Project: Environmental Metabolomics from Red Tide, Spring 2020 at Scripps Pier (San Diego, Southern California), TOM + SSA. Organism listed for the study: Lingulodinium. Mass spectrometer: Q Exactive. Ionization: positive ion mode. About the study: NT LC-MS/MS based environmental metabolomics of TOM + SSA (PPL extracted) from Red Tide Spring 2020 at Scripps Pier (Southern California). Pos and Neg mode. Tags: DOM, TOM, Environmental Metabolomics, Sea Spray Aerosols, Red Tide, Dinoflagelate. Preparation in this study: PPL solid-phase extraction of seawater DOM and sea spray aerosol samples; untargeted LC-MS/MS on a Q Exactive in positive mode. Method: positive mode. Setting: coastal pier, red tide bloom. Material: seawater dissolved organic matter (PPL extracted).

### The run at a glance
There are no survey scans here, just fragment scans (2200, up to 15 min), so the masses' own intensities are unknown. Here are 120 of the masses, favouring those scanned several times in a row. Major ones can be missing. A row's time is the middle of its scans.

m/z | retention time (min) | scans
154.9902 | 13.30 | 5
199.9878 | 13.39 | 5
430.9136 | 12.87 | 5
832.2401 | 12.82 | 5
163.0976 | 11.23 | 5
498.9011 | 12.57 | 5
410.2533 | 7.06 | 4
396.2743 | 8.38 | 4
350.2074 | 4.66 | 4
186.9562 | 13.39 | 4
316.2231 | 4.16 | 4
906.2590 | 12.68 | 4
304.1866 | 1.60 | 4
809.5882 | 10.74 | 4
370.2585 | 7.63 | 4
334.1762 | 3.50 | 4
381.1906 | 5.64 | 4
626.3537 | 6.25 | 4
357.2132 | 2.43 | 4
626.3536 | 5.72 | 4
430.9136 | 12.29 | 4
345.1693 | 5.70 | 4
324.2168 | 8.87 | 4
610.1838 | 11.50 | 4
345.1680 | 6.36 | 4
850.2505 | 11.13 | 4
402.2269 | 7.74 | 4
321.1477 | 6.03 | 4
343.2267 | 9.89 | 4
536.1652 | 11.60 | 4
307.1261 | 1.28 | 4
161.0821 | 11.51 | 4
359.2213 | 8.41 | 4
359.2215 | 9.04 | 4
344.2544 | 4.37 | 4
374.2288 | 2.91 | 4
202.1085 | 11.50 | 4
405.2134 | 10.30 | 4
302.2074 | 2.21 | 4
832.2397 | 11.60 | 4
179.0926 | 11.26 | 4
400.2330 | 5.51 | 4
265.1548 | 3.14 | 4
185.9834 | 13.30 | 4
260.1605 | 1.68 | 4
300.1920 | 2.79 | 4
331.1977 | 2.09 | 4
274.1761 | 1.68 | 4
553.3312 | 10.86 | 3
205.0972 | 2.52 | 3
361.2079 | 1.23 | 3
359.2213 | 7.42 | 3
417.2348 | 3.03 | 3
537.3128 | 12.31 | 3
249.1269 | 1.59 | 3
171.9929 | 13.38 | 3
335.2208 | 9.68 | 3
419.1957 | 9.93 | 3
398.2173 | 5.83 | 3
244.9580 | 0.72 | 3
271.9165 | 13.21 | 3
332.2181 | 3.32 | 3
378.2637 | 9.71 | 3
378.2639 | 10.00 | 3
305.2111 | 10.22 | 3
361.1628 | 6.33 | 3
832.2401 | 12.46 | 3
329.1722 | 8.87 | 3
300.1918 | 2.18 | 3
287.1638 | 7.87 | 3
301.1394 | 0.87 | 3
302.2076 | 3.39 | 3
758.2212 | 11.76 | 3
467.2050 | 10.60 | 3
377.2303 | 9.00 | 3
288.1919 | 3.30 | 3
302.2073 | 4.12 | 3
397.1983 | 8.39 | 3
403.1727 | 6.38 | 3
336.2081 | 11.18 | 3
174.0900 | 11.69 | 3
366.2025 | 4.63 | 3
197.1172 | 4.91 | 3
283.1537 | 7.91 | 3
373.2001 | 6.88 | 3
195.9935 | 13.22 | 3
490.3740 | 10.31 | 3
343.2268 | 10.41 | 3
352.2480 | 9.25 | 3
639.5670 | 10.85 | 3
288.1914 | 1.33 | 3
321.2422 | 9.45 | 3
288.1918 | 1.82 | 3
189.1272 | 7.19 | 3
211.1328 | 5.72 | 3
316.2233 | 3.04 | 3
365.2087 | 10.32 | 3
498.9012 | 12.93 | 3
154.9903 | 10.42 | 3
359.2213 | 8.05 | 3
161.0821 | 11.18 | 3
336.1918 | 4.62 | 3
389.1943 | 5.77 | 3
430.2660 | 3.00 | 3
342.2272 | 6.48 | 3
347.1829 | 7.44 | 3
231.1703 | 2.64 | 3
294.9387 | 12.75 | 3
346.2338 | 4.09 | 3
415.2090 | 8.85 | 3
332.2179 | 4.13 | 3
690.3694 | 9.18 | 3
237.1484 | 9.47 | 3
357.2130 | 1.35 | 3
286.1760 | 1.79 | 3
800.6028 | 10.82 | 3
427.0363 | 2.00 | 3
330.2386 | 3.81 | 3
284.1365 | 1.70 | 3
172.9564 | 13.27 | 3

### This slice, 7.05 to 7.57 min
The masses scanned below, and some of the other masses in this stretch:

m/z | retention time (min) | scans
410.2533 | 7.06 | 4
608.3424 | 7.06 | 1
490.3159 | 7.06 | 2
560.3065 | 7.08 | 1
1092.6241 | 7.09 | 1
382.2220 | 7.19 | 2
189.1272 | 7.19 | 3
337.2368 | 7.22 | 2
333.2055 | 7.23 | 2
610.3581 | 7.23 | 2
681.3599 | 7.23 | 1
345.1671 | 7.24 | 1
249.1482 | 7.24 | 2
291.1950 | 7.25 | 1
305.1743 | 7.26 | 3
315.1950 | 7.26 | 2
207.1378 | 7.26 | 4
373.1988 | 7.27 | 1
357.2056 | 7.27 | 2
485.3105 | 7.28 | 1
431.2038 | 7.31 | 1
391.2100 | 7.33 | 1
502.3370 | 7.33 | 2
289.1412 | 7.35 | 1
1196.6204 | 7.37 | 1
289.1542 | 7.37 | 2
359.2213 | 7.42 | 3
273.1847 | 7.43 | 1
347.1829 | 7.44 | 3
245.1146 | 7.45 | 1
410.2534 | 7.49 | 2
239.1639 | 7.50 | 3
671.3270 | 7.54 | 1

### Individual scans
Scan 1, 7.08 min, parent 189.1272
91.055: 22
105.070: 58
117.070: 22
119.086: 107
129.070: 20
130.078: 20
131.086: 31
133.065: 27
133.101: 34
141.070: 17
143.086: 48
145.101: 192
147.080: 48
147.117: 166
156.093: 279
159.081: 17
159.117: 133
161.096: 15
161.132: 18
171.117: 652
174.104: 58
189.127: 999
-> The ion is C13H17O+.

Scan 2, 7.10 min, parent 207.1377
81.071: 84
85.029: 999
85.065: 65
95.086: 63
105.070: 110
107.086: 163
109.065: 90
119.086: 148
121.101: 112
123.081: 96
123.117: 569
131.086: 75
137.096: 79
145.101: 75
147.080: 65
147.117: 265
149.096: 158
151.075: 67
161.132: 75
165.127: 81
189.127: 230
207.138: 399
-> Fragments: 147.117 C11H15+, 123.117 C9H15+, 85.029 C4H5O2+. The ion is C13H19O2+.

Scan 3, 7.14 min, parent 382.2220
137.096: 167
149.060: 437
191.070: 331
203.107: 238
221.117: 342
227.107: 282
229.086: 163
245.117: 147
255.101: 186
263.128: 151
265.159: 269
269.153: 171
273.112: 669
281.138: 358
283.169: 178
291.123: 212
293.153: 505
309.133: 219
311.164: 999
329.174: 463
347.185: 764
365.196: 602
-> Peaks explained: 347.185 C20H27O5+, 311.164 C20H23O3+. Likely formula C20H28O6 ([M+NH4]+, ion C20H32NO6+).

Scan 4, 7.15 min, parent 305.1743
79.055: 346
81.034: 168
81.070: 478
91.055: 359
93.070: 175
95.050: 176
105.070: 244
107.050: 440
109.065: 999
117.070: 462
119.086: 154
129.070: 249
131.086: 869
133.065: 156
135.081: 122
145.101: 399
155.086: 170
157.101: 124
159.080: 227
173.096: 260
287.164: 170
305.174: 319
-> Fragment formulas: 131.086 C10H11+, 117.070 C9H9+, 109.065 C7H9O+, 81.070 C6H9+. The ion is C18H25O4+.

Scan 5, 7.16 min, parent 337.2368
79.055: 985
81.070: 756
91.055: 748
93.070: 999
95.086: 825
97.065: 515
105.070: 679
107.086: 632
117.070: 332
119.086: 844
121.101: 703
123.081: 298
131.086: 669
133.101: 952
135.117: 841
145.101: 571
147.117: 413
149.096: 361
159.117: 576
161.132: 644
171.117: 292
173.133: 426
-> Likely formula C20H32O4 ([M+H]+, ion C20H33O4+).

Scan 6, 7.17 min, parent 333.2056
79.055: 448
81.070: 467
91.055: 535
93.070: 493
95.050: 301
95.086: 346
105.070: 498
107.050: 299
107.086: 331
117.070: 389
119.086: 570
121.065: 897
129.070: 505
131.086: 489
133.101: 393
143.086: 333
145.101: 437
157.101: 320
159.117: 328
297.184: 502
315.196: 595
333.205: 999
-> The ion is C20H29O4+.

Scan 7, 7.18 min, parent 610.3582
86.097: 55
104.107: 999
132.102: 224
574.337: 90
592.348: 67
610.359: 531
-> Precursor ion composition C32H52NO10+; no structure assigned.

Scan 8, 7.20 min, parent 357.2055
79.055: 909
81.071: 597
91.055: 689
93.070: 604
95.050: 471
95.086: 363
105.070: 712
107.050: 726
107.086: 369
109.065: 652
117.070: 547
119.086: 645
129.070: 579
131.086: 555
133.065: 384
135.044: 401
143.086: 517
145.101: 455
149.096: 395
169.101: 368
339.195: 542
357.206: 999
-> The ion is C22H29O4+.
Possible structures for C22H30O5 [M+H-H2O]+ (probability):
- Cicaprost, CCC#CCC(C)C(O)C#CC1C(O)CC2CC(=CCOCC(=O)O)CC21 0.06
- none of these 0.94

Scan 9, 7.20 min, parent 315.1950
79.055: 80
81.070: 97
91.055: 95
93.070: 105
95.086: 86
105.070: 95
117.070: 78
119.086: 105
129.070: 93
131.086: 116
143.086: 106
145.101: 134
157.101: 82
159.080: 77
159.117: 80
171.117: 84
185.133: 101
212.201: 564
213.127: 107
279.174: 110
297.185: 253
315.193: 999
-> Mass differences fit H2O to 297.185, 2 H2O to 279.174. Fragments with one fitting formula: 145.101 C11H13+, 143.086 C11H11+, 131.086 C10H11+, 119.086 C9H11+, 93.070 C7H9+.

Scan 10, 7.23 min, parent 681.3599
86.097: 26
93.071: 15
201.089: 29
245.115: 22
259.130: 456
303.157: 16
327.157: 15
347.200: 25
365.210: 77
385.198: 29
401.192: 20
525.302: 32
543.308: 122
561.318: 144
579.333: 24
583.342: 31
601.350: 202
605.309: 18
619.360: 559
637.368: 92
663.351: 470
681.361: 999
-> Mass differences fit H2O to 663.351.

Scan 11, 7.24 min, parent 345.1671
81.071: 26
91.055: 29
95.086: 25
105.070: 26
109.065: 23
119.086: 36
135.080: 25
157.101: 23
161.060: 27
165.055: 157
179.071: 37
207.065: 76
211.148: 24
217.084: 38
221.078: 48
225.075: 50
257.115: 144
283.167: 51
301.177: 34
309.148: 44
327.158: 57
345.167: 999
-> Mass differences fit H2O to 327.158, CO2 to 301.177. Fragments with one fitting formula: 135.080 C9H11O+, 119.086 C9H11+, 105.070 C8H9+, 95.086 C7H11+, 91.055 C7H7+. Possible markers: 91.055 (benzyl or tropylium). Tentative formulas, best first: C18H26NaO5+ 0.22.

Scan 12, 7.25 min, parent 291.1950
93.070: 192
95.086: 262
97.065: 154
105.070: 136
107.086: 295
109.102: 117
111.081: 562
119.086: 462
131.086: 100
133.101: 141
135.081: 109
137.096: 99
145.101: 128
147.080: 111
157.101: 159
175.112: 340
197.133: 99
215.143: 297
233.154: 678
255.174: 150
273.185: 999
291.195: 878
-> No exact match. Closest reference: Dihydroartemisinin, CC1CCC2C(C)C(O)OC3OC4(C)CCC1C32OO4 ([M+H-2H2O]+ 249.1485), shifted by +42.0470 (+C3H6). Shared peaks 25, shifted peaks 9. Ion formula C18H27O3+. The scaffold is a hypothesis.

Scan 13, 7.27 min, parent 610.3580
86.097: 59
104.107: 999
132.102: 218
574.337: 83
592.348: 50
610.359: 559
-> Tentative formulas, best first: C32H52NO10+ 0.85. Assuming C32H52NO10+: peaks explained: 132.102 C6H14NO2+, 104.107 C5H14NO+.

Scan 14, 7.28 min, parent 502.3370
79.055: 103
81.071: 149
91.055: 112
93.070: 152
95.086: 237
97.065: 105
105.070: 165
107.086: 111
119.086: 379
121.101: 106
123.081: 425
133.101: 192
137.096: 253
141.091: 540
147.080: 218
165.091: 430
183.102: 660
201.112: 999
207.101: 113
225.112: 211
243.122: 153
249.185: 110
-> Likely formula C26H44O8 ([M+NH4]+, ion C26H48NO8+).

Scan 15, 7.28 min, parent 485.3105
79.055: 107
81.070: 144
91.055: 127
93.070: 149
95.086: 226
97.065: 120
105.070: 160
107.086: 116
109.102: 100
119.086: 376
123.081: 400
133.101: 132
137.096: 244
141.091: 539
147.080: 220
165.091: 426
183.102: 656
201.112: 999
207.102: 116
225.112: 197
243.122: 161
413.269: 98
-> Comes out with scan 14, and the two masses fit one molecule, C26H44O8, as [M+NH4]+ there and [M+H]+ here. That would make the ion C26H45O8+.

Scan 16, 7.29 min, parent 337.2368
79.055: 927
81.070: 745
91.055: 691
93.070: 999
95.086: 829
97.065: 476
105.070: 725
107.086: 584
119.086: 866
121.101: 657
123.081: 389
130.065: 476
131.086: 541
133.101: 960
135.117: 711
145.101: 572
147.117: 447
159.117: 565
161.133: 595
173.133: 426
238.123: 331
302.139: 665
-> Fragments with one fitting formula: 133.101 C10H13+, 119.086 C9H11+, 105.070 C8H9+, 95.086 C7H11+, 93.070 C7H9+.

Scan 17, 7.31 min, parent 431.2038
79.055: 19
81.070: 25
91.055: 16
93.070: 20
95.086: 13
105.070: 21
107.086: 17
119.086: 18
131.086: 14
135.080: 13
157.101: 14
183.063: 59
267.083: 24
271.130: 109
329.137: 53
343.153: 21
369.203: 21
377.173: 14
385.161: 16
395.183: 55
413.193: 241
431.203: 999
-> Fragments: 413.193 C22H30NaO6+, 271.130 C15H20NaO3+, 183.063 C7H12NaO4+. Likely formula C22H32O7 ([M+Na]+, ion C22H32NaO7+).

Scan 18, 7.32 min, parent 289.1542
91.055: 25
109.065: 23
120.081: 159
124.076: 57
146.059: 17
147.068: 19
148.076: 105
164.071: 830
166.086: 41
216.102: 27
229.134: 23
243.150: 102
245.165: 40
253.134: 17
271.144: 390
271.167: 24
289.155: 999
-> The ion is C16H21N2O3+.

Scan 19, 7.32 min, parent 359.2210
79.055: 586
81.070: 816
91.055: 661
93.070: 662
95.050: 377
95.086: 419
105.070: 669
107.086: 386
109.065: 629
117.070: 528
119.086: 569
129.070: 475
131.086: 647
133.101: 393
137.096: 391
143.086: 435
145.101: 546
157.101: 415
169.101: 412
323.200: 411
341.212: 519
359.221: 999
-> Peaks explained: 105.070 C8H9+, 93.070 C7H9+, 81.070 C6H9+. Likely formula C22H30O4 ([M+H]+, ion C22H31O4+).
Possible structures for C22H30O4 [M+H]+ (probability):
- Canrenoic acid, CC12CCC(=O)C=C1C=CC1C2CCC2(C)C1CCC2(O)CCC(=O)O 0.24
- 13-epi-13-J4-NeuroP, CCC1C(=O)C=CC1C=CC(O)CC=CCC=CCC=CCCC(=O)O 0.04
- none of these 0.72

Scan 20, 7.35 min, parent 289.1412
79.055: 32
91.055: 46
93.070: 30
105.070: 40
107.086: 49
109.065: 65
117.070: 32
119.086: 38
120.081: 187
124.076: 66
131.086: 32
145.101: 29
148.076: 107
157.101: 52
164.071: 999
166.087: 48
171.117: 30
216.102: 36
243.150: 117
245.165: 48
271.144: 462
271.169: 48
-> Fragments with one fitting formula: 124.076 C7H10NO+, 120.081 C8H10N+, 109.065 C7H9O+. Possible markers: 120.081 (phenylalanine immonium).

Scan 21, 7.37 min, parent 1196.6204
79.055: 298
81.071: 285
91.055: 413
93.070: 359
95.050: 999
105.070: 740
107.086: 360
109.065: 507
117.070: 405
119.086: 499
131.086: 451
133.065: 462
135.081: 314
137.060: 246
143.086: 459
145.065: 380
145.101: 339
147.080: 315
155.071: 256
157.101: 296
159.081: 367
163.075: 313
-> Fragments with one fitting formula: 143.086 C11H11+, 119.086 C9H11+, 109.065 C7H9O+, 105.070 C8H9+, 95.050 C6H7O+.

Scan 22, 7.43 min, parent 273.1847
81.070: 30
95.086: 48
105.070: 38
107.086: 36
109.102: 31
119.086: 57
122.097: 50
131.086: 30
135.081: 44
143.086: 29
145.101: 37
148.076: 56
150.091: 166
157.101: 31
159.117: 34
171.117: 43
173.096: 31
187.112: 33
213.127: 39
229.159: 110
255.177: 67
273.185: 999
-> Fragments with one fitting formula: 171.117 C13H15+, 135.081 C9H11O+, 122.097 C8H12N+, 119.086 C9H11+, 95.086 C7H11+.

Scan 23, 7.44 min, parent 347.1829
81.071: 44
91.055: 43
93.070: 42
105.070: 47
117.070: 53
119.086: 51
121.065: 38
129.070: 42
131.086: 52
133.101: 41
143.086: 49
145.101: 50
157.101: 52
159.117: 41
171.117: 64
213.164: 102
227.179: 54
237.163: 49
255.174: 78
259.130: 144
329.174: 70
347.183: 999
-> Mass differences fit H2O to 329.174. Fragments: 259.130 C14H20NaO3+, 255.174 C18H23O+, 213.164 C16H21+. Likely formula C18H28O5 ([M+Na]+, ion C18H28NaO5+).

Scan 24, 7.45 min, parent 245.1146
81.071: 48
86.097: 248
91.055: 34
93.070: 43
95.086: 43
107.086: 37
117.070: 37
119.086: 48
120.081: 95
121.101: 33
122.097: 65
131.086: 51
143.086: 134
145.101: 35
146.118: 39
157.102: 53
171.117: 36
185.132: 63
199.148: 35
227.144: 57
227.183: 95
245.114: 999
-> Fragments with one fitting formula: 131.086 C10H11+, 122.097 C8H12N+, 120.081 C8H10N+, 119.086 C9H11+, 93.070 C7H9+. Possible markers: 120.081 (phenylalanine immonium).

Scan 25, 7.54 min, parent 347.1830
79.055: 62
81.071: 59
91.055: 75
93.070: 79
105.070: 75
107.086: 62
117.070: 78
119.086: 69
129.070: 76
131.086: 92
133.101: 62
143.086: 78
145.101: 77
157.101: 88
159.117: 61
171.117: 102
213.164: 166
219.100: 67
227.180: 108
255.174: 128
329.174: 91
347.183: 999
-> Mass differences fit H2O to 329.174. Fragments: 329.174 C18H26NaO4+, 255.174 C18H23O+, 227.180 C17H23+, 213.164 C16H21+, 171.117 C13H15+, 131.086 C10H11+. Likely formula C18H28O5 ([M+Na]+, ion C18H28NaO5+).

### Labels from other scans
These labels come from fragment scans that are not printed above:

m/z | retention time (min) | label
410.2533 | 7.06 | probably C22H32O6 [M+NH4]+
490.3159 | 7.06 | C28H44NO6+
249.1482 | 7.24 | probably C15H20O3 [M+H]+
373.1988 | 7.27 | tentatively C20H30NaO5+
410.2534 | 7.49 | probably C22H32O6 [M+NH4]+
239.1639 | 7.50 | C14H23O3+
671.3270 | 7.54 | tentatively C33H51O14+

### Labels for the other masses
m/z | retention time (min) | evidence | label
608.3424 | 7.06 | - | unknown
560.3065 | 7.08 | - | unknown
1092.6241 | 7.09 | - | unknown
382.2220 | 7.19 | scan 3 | probably C20H28O6 [M+NH4]+
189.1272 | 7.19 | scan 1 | C13H17O+
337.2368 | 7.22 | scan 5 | probably C20H32O4 [M+H]+
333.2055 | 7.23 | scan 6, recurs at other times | C20H29O4+ (perhaps background, or a peak's tail)
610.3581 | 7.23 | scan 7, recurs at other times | C32H52NO10+ (perhaps background, or a peak's tail)
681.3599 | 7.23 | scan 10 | unknown
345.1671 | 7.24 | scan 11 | unknown
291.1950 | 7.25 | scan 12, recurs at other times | C18H27O3+ (perhaps background, or a peak's tail)
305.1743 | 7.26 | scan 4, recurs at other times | C18H25O4+ (perhaps background, or a peak's tail)
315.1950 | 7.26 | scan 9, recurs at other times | unknown (perhaps background, or a peak's tail)
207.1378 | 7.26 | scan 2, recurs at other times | C13H19O2+ (perhaps background, or a peak's tail)
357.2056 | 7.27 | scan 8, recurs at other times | C22H29O4+ (perhaps background, or a peak's tail)
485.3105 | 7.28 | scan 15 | probably C26H44O8 [M+H]+
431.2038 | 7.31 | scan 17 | probably C22H32O7 [M+Na]+
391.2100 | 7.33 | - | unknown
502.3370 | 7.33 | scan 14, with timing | probably [M+NH4]+ of the molecule that gives 485.3105 (C26H44O8)
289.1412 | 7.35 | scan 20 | unknown
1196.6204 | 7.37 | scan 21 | unknown
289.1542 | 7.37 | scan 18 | C16H21N2O3+
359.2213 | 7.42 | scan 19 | probably C22H30O4 [M+H]+
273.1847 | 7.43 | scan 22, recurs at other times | unknown (perhaps background, or a peak's tail)
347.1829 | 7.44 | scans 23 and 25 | probably C18H28O5 [M+Na]+
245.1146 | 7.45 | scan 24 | unknown

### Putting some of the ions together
- At 7.28 min, 2 masses probably come from one molecule, C26H44O8: 485.3105 [M+H]+ and 502.3370 [M+NH4]+.